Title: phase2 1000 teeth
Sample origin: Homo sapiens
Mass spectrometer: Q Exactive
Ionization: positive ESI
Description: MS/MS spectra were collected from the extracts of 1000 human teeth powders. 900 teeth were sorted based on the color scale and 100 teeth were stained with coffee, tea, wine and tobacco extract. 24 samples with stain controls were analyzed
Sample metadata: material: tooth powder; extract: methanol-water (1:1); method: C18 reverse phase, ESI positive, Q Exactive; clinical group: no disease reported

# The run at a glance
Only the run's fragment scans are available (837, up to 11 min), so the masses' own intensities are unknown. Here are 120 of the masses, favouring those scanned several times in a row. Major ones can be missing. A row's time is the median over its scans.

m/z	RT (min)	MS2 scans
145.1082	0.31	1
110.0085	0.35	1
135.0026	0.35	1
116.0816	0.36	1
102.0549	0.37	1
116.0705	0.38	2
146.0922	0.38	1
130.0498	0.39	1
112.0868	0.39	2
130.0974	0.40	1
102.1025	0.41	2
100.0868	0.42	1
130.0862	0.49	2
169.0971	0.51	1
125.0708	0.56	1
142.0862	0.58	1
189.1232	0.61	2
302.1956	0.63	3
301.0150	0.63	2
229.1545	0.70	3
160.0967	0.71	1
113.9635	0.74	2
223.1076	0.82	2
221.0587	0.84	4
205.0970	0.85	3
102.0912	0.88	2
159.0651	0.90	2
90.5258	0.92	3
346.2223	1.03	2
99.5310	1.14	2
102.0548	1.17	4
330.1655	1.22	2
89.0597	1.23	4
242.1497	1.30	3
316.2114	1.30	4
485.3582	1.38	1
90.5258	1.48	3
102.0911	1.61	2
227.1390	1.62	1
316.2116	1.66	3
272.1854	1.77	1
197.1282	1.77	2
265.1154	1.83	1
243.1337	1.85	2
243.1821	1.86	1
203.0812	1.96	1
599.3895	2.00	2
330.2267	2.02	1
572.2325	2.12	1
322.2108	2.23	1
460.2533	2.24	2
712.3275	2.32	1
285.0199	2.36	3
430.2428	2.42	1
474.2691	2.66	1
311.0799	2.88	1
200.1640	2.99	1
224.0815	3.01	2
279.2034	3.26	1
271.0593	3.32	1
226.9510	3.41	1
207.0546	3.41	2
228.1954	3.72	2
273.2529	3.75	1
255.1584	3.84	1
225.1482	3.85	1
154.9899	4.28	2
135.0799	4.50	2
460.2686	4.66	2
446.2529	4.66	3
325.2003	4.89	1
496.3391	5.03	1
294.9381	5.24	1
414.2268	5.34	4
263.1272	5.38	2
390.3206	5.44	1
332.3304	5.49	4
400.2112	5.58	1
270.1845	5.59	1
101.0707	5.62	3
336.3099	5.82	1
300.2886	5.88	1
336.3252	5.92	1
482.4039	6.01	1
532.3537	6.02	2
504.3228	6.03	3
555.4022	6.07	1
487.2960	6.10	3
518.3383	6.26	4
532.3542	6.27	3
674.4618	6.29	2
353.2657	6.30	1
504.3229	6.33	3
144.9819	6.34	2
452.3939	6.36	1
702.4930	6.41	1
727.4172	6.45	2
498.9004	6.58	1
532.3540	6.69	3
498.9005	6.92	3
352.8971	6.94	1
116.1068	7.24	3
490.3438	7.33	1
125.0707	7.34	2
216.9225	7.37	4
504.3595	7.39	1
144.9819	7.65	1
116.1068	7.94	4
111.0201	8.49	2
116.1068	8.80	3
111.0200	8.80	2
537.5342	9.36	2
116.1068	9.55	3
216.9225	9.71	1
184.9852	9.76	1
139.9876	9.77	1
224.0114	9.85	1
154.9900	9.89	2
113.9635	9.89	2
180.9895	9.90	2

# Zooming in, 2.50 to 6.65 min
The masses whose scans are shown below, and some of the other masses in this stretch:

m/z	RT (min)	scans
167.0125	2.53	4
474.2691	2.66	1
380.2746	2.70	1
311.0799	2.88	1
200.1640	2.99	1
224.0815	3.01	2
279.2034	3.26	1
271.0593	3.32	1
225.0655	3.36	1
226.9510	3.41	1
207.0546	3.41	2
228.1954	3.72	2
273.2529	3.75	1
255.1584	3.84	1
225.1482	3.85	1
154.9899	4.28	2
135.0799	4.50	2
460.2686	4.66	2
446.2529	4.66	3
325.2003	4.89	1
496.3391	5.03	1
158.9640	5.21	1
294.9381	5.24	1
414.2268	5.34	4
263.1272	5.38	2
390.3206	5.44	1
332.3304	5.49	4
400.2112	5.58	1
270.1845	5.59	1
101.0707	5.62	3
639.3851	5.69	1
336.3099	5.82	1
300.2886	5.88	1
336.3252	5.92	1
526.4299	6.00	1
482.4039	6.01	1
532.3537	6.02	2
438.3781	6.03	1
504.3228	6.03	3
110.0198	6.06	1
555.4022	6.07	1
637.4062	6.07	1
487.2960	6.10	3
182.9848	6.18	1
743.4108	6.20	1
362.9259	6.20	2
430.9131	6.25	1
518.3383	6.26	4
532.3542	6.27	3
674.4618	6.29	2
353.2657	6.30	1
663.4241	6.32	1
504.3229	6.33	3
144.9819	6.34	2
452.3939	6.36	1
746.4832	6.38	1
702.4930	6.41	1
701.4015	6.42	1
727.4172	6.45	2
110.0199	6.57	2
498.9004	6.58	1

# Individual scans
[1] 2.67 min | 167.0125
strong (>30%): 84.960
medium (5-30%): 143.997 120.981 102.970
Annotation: Reads as inorganic or metal-containing ion. Confidence 0.80.

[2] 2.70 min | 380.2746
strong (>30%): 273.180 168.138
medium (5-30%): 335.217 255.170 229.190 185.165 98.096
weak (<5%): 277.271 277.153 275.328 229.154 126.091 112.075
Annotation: Small ions: 168.138 C10H18NO+, 98.096 C6H12N+.

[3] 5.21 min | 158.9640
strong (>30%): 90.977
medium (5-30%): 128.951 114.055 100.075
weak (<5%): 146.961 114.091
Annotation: Reads as salt cluster ion. Confidence 0.80.

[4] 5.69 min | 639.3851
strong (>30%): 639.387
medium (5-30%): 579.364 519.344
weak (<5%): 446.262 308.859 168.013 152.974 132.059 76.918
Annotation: Precursor loses C2H4O2 to 579.364. Fragment formulas: 579.364 C34H52NaO6+, 519.344 C32H48NaO4+. Ion C36H56NaO8+, likely [M+Na]+ of C36H56O8; structure open. Confidence 0.84.
Ranked candidates for C36H56O8 [M+Na]+: CC(=O)OC1CC2(C)C3CC(OC(C)=O)C4C(C)(C)C(OC(C)=O)CCC45CC35CCC2(C)C1C1(C)CCC(C(C)(C)O)O1 0.42; CC(=O)OC1CC2(C)C3CC(OC(C)=O)C4C(C)(C)C(COC=O)CCC45CC35CCC2(C)C1C1(C)CCC(C(C)(C)O)O1 0.14; none of these 0.44

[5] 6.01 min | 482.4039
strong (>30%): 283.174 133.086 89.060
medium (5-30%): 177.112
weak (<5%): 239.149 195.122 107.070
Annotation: Ion C25H56NO7+, likely [M+NH4]+ of C25H52O7; structure open. Confidence 0.89. Class: Organooxygen compounds.
Ranked candidates for C25H52O7 [M+NH4]+: CCCCCCCCCCCCCOCCOCCOCCOCCOCCOCCO 0.27; CCCCCCCCCCCC(C)OCCOCCOCCOCCOCCOCCO (in silico) 0.08; none of these 0.65

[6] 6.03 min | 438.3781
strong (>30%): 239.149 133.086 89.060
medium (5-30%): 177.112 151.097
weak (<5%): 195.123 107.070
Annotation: Assigned product ions: 239.149 C10H23O6+, 195.123 C8H19O5+, 151.097 C6H15O4+. Ion C23H52NO6+, likely [M+NH4]+ of C23H48O6; structure open. Confidence 0.89.
Ranked candidates for C23H48O6 [M+NH4]+: 2-[2-[2-[2-(2-tridecoxyethoxy)ethoxy]ethoxy]ethoxy]ethanol, CCCCCCCCCCCCCOCCOCCOCCOCCOCCO 0.20; CCCCCCCCCCCC(C)OCCOCCOCCOCCOCCO (in silico) 0.11; none of these 0.69

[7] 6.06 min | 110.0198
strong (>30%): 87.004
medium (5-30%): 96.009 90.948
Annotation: Reads as inorganic or metal-containing ion. A better scan would help confirm this. Confidence 0.90.

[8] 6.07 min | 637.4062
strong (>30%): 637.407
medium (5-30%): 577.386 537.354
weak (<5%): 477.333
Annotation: Precursor loses C2H4O2 to 577.386. Assigned ions: 577.386 C35H54NaO5+, 537.354 C32H50NaO5+, 477.333 C30H46NaO3+. Ion C37H58NaO7+, likely [M+Na]+ of C37H58O7; structure open. Confidence 0.82.
Ranked candidates for C37H58O7 [M+Na]+: CC=C(C)C(=O)OC1C(OC(C)=O)C2(CO)C(O)CC3(C)C(=CCC4C5(C)CCC(O)C(C)(C)C5CCC43C)C2CC1(C)C 0.07; CC(=O)OC1C(OC(=O)C=C(C)C)C(C)(C)CC2C3=CCC4C5(C)CCC(O)C(C)(C)C5CCC4(C)C3(C)CC(O)C21CO 0.03; CC=C(C)C(=O)OC1C(OC(C)=O)C(C)(C)CC2C3=CCC4C5(C)CCC(O)C(C)(C)C5CCC4(C)C3(C)CC(O)C21CO (in silico) 0.03; none of these 0.87

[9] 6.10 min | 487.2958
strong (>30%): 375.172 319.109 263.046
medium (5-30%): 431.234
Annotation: Precursor loses C4H8 to 431.234. Peaks explained: 375.172 C21H28O4P+, 319.109 C17H20O4P+, 263.046 C13H12O4P+. Tentatively CC(C)(C)c1cc2c(c(C(C)(C)C)c1)OP(=O)(O)Oc1c(cc(C(C)(C)C)cc1C(C)(C)C)C2 (C29H43O4P, [M+H]+). Confidence 0.54. Class: Organic phosphoric acids and derivatives.
Ranked candidates for C29H43O4P [M+H]+: CC(C)(C)c1cc2c(c(C(C)(C)C)c1)OP(=O)(O)Oc1c(cc(C(C)(C)C)cc1C(C)(C)C)C2 0.54; CC(C)(C)c1ccc2c(C(C)(C)C)c1Cc1c(C(C)(C)C)ccc(c1C(C)(C)C)OP(=O)(O)O2 0.04; COP1(=O)Oc2c(cc(C(C)(C)C)cc2C(C)(C)C)-c2cc(C(C)(C)C)cc(C(C)(C)C)c2O1 0.04; CC(C)(C)c1cc2c(c(C(C)(C)C)c1)Cc1c(cc(C(C)(C)C)cc1C(C)(C)C)OP(=O)(O)O2 0.04; none of these 0.34

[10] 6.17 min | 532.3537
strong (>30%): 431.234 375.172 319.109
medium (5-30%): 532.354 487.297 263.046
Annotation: Precursor loses C2H7N to 487.297. Formula candidates: C31H51NO4P+, score 0.34.

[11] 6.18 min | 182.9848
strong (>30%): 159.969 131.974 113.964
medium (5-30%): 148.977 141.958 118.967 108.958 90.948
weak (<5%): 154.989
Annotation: Reads as inorganic or metal-containing ion. Confidence 0.80.

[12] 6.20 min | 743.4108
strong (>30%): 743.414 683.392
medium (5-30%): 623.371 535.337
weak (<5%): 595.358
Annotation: Precursor loses C2H4O2 to 683.392. Assigned product ions: 595.358 C34H52NaO7+, 535.337 C32H48NaO5+. Tentative composition C43H60NaO9+. Confidence 0.70.
Ranked candidates for C43H60O9 [M+Na]+: methyl neosartotortuate acetate, COC(=O)C12CC(=O)C(C(C)C)CC(=O)C(C)=CCCC(C)=CC(=O)C1CC(C)=C1C(OC(C)=O)CC3(C)OC3CCC3(C)OC3CCC(C)=CC12 0.14; CC(=O)OC1CC(C2CCC34CC23CCC2C3(C)CCC(OC(=O)c5ccccc5)C(C)(C)C3CC(OC(C)=O)C24C)COC1C(C)(C)OC(C)=O 0.07; none of these 0.79

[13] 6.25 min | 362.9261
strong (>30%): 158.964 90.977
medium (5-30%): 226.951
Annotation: Reads as salt cluster ion. Confidence 0.94.

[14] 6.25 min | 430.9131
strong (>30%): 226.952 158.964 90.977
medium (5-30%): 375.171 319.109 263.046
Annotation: Reads as salt cluster ion. Confidence 0.84.

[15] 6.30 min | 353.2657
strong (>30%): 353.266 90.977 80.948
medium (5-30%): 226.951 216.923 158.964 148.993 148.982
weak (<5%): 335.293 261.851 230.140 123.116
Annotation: Composition C19H38NaO4+; not identified further. A better scan would help confirm this. Much of the strong signal is not assigned to this ion.

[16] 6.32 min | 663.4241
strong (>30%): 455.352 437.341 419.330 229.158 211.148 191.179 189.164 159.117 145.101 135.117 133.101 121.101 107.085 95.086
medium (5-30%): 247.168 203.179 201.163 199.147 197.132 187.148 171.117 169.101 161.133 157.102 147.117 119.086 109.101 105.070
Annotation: Assigned product ions: 437.341 C30H45O2+, 419.330 C30H43O+, 229.158 C16H21O+. Ion C41H59O7+, likely [M+H]+ of C41H58O7; structure open. Confidence 0.77.

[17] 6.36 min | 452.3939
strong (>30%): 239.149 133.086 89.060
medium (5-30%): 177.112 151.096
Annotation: Fragments: 239.149 C10H23O6+, 151.096 C6H15O4+. Likely CCCCCCCCCCCCCCOCCOCCOCCOCCOCCO or a close isomer (C24H50O6, [M+NH4]+). Confidence 0.75.

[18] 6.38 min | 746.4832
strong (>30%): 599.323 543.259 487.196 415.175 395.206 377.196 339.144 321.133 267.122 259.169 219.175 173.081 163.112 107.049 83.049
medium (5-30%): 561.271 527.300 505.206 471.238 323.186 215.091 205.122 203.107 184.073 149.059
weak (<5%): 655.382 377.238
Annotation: Ion C42H68NO10+, likely [M+NH4]+ of C42H64O10; structure open. Confidence 0.88. Class: Benzene and substituted derivatives.
Ranked candidates for C42H64O10 [M+NH4]+: CC(C)(C)c1cc(CCC(=O)OCC(CO)(COC(=O)CCO)COC(=O)CCc2cc(C(C)(C)C)c(O)c(C(C)(C)C)c2)cc(C(C)(C)C)c1O (in silico) 0.06; CC(C)(C)c1cc(CCC(=O)OCC(CO)(COCCC(=O)O)COC(=O)CCc2cc(C(C)(C)C)c(O)c(C(C)(C)C)c2)cc(C(C)(C)C)c1O (in silico) 0.06; none of these 0.88

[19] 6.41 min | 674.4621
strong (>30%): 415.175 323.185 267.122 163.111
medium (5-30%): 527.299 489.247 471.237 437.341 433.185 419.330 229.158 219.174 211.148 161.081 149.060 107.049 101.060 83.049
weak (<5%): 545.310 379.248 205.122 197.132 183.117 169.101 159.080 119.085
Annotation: Likely CC(C)(C)c1cc(CCC(=O)OCC(CO)(CO)COC(=O)CCc2cc(C(C)(C)C)c(O)c(C(C)(C)C)c2)cc(C(C)(C)C)c1O (C39H60O8, [M+NH4]+). Confidence 0.76.
Ranked candidates for C39H60O8 [M+NH4]+: CC(C)(C)c1cc(CCC(=O)OCC(CO)(CO)COC(=O)CCc2cc(C(C)(C)C)c(O)c(C(C)(C)C)c2)cc(C(C)(C)C)c1O 0.76; none of these 0.24

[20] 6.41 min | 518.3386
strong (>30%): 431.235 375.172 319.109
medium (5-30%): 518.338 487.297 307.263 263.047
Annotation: Precursor loses CH5N to 487.297. Formula candidates: C30H49NO4P+, score 0.43.

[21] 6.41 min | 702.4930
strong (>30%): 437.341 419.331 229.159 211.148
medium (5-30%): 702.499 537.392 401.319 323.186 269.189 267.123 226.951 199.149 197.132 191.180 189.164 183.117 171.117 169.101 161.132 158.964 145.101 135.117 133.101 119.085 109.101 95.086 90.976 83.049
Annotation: Assigned product ions: 437.341 C30H45O2+, 419.331 C30H43O+. Tentative composition C41H68NO8+. Confidence 0.83.
Ranked candidates for C41H64O8 [M+NH4]+: CC=C(C)C(=O)OC1C(OC(=O)C(C)=CC)C2(CO)C(CC1(C)C)C1=CCC3C4(C)CCC(C)C(C)(CO)C4CCC3(C)C1(C)C(O)C2O 0.14; C=CCCC(=O)OCC12C(O)CC3(C)C(C=CCC4C5(C)CCC(O)C(C)(COC(=O)C(C)=CC)C5CCC43C)C1CC(C)(C)C(O)C2O 0.09; CC=C(C)CC(=O)OC1C(OC(=O)C(C)=CC)C(C)(C)CC2C3=CCC4C5(C)CCC(O)C(C)(C)C5CCC4(C)C3(C)C(O)C(O)C21CO 0.08; CC=C(C)C(=O)OCC1(C)C(O)CCC2(C)C1CCC1(C)C2CC=C2C3CC(C)(C)C(O)C(OC(=O)C(C)=CC)C3(CO)C(O)CC21CC 0.07; CC=C(C)C(=O)OCC1(C)C(O)CCC2(C)C1CCC1(C)C2CC=CC2C3CC(C)(C)C(O)C(O)C3(COC(=O)C(C)=CC)C(O)CC21C 0.05; none of these 0.57

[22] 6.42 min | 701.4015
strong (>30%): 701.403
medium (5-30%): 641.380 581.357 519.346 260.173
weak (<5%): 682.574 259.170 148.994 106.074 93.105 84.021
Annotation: Precursor loses C2H4O2 to 641.380. Fragments: 641.380 C39H54NaO6+, 581.357 C37H50NaO4+. Tentative composition C41H58NaO8+. Confidence 0.87.

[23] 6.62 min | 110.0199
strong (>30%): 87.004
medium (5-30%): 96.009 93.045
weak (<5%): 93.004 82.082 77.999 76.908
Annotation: Reads as inorganic or metal-containing ion. Confidence 0.92.

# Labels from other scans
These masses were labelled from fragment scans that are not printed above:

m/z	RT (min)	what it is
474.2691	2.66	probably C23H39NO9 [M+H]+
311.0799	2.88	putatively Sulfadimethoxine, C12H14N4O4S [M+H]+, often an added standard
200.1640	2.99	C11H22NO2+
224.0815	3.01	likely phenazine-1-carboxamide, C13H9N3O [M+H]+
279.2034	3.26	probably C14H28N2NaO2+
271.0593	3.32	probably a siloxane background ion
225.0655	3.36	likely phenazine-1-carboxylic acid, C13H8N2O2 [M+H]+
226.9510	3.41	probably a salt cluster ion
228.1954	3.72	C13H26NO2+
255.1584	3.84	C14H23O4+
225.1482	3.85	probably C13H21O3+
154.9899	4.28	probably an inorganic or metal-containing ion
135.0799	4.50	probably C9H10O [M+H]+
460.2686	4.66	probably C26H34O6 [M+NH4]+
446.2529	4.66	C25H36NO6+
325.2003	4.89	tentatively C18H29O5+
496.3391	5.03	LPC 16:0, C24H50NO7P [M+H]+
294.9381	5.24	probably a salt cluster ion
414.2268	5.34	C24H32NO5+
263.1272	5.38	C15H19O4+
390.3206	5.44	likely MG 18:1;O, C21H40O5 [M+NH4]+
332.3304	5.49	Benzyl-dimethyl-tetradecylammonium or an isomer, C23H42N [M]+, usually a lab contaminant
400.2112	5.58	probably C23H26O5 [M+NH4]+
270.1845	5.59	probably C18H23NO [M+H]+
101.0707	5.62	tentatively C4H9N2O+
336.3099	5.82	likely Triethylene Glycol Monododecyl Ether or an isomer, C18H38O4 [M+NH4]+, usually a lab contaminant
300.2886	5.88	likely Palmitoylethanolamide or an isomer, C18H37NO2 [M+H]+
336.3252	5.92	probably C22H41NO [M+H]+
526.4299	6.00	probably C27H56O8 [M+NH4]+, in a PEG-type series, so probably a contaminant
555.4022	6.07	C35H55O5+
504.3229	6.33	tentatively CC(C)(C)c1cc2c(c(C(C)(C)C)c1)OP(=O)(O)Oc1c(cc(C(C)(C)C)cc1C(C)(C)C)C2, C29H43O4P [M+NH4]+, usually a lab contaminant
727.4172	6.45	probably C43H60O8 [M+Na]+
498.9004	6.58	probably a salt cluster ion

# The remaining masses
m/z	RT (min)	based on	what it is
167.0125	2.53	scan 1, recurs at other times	probably an inorganic or metal-containing ion (perhaps background, or a peak's tail)
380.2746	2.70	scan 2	unassigned
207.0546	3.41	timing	probably [M+H-H2O]+ of the molecule that gives 225.0655 (likely phenazine-1-carboxylic acid)
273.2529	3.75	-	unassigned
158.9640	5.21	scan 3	probably a salt cluster ion
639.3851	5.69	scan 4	probably C36H56O8 [M+Na]+
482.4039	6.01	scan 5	probably C25H52O7 [M+NH4]+, in a PEG-type series, so probably a contaminant
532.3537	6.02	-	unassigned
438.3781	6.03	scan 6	probably C23H48O6 [M+NH4]+, in a PEG-type series, so probably a contaminant
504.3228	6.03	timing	probably [M+NH4]+ of the molecule that gives 487.2960 (C29H43O4P), usually a lab contaminant
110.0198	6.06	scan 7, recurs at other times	probably an inorganic or metal-containing ion (perhaps background, or a peak's tail)
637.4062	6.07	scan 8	probably C37H58O7 [M+Na]+
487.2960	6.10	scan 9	tentatively CC(C)(C)c1cc2c(c(C(C)(C)C)c1)OP(=O)(O)Oc1c(cc(C(C)(C)C)cc1C(C)(C)C)C2, C29H43O4P [M+H]+, usually a lab contaminant
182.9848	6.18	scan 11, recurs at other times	probably an inorganic or metal-containing ion (perhaps background, or a peak's tail)
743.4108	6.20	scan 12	tentatively C43H60NaO9+
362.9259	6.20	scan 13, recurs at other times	probably a salt cluster ion (perhaps background, or a peak's tail)
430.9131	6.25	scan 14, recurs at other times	probably a salt cluster ion (perhaps background, or a peak's tail)
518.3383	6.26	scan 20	unassigned
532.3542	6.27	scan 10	unassigned
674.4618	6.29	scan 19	likely CC(C)(C)c1cc(CCC(=O)OCC(CO)(CO)COC(=O)CCc2cc(C(C)(C)C)c(O)c(C(C)(C)C)c2)cc(C(C)(C)C)c1O, C39H60O8 [M+NH4]+, usually a lab contaminant
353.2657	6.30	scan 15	probably C19H38NaO4+ (the spectrum may be mixed)
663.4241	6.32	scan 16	probably C41H58O7 [M+H]+
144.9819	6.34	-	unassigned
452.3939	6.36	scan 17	likely CCCCCCCCCCCCCCOCCOCCOCCOCCOCCO or an isomer, C24H50O6 [M+NH4]+, usually a lab contaminant
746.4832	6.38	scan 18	probably C42H64O10 [M+NH4]+
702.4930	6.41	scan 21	tentatively C41H68NO8+
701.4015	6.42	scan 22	tentatively C41H58NaO8+
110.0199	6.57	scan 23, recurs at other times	probably an inorganic or metal-containing ion (perhaps background, or a peak's tail)

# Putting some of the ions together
- At 3.36 min, 2 masses probably come from one molecule, likely phenazine-1-carboxylic acid (C13H8N2O2): 225.0655 [M+H]+ and 207.0546 [M+H-H2O]+.
- At 6.10 min, 2 masses probably come from one molecule, tentatively CC(C)(C)c1cc2c(c(C(C)(C)C)c1)OP(=O)(O)Oc1c(cc(C(C)(C)C)cc1C(C)(C)C)C2 (C29H43O4P), usually a lab contaminant: 487.2960 [M+H]+ and 504.3228 [M+NH4]+.